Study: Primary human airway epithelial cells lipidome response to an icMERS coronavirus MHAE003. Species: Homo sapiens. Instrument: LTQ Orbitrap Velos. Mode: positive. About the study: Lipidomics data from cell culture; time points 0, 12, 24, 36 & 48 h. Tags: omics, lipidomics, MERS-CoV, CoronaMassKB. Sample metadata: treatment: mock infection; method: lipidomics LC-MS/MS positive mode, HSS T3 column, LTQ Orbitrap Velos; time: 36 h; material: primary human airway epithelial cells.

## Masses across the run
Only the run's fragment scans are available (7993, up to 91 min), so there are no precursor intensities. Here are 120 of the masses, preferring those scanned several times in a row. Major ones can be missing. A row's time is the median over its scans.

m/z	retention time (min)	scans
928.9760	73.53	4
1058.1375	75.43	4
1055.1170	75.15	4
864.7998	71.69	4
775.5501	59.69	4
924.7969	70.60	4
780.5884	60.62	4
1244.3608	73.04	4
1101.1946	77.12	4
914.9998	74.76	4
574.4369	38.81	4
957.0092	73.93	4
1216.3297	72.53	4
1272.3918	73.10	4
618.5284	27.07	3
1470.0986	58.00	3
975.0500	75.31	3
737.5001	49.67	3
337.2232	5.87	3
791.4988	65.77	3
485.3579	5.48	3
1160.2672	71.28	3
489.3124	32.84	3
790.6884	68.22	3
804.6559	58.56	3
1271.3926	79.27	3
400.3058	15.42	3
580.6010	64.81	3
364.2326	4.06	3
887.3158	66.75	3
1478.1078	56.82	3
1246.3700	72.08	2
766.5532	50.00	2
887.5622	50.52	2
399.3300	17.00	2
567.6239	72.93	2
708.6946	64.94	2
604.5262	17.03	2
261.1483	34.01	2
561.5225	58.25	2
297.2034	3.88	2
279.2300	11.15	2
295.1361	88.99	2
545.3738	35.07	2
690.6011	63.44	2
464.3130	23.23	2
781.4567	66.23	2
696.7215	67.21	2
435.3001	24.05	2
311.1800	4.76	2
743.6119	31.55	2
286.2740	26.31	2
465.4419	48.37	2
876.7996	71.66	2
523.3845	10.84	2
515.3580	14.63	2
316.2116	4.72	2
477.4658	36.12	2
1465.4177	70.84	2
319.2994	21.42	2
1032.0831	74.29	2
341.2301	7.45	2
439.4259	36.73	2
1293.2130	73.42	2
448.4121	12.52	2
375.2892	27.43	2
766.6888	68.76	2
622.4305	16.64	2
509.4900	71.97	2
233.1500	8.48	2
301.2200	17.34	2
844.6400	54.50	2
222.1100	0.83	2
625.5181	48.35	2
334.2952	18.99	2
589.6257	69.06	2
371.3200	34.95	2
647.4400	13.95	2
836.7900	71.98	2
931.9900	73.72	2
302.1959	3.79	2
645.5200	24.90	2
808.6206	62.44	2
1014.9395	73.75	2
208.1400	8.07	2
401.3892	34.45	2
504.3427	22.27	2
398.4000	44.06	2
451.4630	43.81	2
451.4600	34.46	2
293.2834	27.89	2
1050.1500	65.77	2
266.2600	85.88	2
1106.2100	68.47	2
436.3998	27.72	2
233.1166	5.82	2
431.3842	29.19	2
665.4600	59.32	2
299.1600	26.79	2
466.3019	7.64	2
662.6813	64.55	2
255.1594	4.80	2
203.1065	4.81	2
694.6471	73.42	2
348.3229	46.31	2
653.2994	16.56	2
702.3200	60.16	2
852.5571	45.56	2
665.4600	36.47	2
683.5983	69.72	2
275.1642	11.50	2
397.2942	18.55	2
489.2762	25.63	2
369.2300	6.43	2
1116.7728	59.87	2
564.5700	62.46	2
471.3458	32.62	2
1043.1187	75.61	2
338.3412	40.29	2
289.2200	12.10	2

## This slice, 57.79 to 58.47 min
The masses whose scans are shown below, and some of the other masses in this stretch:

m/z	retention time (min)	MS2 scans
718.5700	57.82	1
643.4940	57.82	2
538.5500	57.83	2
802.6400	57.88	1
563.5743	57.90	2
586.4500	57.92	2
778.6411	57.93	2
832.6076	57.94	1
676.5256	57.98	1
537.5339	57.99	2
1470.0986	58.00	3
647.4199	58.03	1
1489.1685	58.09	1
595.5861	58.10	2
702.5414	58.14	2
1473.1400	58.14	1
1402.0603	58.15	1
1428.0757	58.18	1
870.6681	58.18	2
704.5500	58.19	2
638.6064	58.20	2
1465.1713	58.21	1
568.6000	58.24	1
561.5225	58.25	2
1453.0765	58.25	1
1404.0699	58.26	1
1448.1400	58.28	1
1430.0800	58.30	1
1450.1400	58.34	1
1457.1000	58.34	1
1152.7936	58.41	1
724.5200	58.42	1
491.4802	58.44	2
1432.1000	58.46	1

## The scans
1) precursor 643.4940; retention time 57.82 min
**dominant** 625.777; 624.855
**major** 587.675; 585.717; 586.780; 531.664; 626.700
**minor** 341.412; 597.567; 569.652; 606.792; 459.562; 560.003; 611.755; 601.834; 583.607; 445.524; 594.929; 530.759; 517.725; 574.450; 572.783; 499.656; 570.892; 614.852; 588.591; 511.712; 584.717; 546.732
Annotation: Ion formula probably C40H67O6+. A better scan would help confirm this.

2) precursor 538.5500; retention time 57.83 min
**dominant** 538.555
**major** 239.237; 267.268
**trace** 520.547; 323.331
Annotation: The ion is C35H72NO2+. Estimated probability 0.93.
Peak formulas, by exact mass: m/z 239.237 C16H31O+ | m/z 267.268 C18H35O+ | m/z 323.331 C22H43O+ | m/z 520.547 C35H70NO+ | m/z 538.555 precursor

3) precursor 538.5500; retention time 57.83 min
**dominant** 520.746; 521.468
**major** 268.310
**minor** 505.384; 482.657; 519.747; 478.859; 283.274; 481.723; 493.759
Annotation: The ion is C35H72NO2+. A better scan would help confirm this.

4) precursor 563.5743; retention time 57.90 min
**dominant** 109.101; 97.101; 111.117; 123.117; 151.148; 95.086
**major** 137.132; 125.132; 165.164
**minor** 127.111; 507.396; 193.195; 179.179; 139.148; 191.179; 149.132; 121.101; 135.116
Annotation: Ion C38H75O2+, likely [M+H]+ of C38H74O2; structure open. Estimated probability 0.94.
Peak formulas, by exact mass: m/z 95.086 C7H11+ | m/z 97.101 C7H13+ | m/z 109.101 C8H13+ | m/z 111.117 C8H15+ | m/z 121.101 C9H13+ | m/z 123.117 C9H15+ | m/z 125.132 C9H17+ | m/z 127.111 C8H15O+ | m/z 135.116 C10H15+ | m/z 137.132 C10H17+ | m/z 139.148 C10H19+ | m/z 149.132 C11H17+ | m/z 151.148 C11H19+ | m/z 165.164 C12H21+ | m/z 179.179 C13H23+ | m/z 191.179 C14H23+ | m/z 193.195 C14H25+

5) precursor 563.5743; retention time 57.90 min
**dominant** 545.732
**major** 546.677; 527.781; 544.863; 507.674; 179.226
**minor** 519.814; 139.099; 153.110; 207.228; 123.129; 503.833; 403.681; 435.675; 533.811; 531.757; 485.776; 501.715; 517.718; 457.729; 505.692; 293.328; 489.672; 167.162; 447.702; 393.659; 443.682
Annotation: The ion is C38H75O2+. A better scan would help confirm this.

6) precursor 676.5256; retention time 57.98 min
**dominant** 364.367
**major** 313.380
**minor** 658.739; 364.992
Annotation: Ion formula probably C37H75NO7P+. A better scan would help confirm this. Estimated probability 0.70.

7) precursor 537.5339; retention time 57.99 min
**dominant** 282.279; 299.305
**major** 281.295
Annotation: [M+H]+ of C34H68N2O2; probably N-[2-(hexadecanoylamino)ethyl]hexadecanamide, CCCCCCCCCCCCCCCC(=O)NCCNC(=O)CCCCCCCCCCCCCCC or a near isomer. Estimated probability 0.73.
Peak formulas, by exact mass: m/z 281.295 C18H37N2+ | m/z 282.279 C18H36NO+ | m/z 299.305 C18H39N2O+

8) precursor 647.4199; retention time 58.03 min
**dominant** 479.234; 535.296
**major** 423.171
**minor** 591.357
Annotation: Candidate ion formulas, none certain: C30H63O14+, score 0.29.

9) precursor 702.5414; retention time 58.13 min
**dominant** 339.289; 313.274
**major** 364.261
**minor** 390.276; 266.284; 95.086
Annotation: The ion is C39H77NO7P+. Estimated probability 0.99.
Peak formulas, by exact mass: m/z 95.086 C7H11+ | m/z 266.284 C18H36N+ | m/z 313.274 C19H37O3+ | m/z 339.289 C21H39O3+ | m/z 390.276 C20H41NO4P+

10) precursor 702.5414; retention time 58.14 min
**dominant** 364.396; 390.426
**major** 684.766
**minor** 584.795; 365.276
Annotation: Tentatively the lipid PE 34:0 (C39H78NO8P, [M+H-H2O]+). Estimated probability 0.59.
Peak formulas, by exact mass: m/z 364.396 C25H50N+

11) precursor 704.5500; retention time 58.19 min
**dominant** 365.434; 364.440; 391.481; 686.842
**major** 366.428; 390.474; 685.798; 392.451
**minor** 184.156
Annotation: Ion formula probably C39H77NO7P+. What was isolated is the M+2 isotope of that ion.

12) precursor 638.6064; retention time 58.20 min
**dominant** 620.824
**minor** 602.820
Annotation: Ion formula probably C40H80NO4+. Some main peaks are unassigned, so the spectrum may be mixed.

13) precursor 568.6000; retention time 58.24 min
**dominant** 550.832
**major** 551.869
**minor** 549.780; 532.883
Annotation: Likely inorganic or metal-containing ion. A better scan would help confirm this. Estimated probability 0.77.

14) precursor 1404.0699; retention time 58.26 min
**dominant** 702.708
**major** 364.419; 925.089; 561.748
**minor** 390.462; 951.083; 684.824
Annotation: Ion formula probably C78H153N2O14P2+. This ion alone may not settle the call. Some main peaks are unassigned, so the spectrum may be mixed.

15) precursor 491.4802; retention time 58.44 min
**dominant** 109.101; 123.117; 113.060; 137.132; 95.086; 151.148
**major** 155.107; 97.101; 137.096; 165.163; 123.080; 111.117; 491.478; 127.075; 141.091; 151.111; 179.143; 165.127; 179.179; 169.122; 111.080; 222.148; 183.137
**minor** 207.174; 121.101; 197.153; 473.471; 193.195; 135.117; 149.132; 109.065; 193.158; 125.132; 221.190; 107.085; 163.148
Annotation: Ion formula probably C33H63O2+. Estimated probability 0.79.
Peak formulas, by exact mass: m/z 95.086 C7H11+ | m/z 97.101 C7H13+ | m/z 107.085 C8H11+ | m/z 109.065 C7H9O+ | m/z 109.101 C8H13+ | m/z 111.080 C7H11O+ | m/z 111.117 C8H15+ | m/z 113.060 C6H9O2+ | m/z 121.101 C9H13+ | m/z 123.080 C8H11O+ | m/z 123.117 C9H15+ | m/z 125.132 C9H17+ | m/z 127.075 C7H11O2+ | m/z 135.117 C10H15+ | m/z 137.096 C9H13O+ | m/z 137.132 C10H17+ | m/z 141.091 C8H13O2+ | m/z 149.132 C11H17+ | m/z 151.111 C10H15O+ | m/z 151.148 C11H19+ | m/z 155.107 C9H15O2+ | m/z 163.148 C12H19+ | m/z 165.127 C11H17O+ | m/z 165.163 C12H21+ | m/z 169.122 C10H17O2+ | m/z 179.143 C12H19O+ | m/z 179.179 C13H23+ | m/z 183.137 C11H19O2+ | m/z 193.158 C13H21O+ | m/z 193.195 C14H25+ | m/z 197.153 C12H21O2+ | m/z 207.174 C14H23O+ | m/z 221.190 C15H25O+ | m/z 473.471 C33H61O+ | m/z 491.478 precursor

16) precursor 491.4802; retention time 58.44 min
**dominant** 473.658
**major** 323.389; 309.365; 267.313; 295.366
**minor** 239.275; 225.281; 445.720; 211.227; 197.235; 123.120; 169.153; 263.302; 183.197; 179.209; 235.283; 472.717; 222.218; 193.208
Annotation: Ion formula probably C33H63O2+. A better scan would help confirm this. Some main peaks are unassigned, so the spectrum may be mixed.

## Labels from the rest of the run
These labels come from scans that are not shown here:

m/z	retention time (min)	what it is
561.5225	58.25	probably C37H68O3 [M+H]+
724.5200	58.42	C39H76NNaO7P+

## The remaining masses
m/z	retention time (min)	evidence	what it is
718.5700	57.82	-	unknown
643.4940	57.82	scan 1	tentatively C40H67O6+
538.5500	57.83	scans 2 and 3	C35H72NO2+
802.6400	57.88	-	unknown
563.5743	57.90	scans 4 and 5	probably C38H74O2 [M+H]+
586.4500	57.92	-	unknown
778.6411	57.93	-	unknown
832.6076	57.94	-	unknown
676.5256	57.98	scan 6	tentatively C37H75NO7P+
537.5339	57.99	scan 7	likely N-[2-(hexadecanoylamino)ethyl]hexadecanamide or an isomer, C34H68N2O2 [M+H]+, usually a lab contaminant
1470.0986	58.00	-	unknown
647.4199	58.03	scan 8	unknown
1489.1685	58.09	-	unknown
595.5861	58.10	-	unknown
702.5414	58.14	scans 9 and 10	tentatively PE 34:0, C39H78NO8P [M+H-H2O]+
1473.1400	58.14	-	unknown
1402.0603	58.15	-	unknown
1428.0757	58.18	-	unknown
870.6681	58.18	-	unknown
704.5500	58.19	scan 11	perhaps an isotope peak of C39H77NO7P+
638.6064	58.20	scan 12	tentatively C40H80NO4+ (the spectrum may be mixed)
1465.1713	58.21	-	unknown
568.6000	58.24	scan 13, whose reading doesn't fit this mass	unknown
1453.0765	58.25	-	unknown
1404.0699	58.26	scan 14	tentatively C78H153N2O14P2+ (the spectrum may be mixed)
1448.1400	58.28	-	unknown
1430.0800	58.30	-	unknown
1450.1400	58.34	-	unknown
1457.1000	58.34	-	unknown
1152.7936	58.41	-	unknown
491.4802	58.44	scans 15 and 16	tentatively C33H63O2+
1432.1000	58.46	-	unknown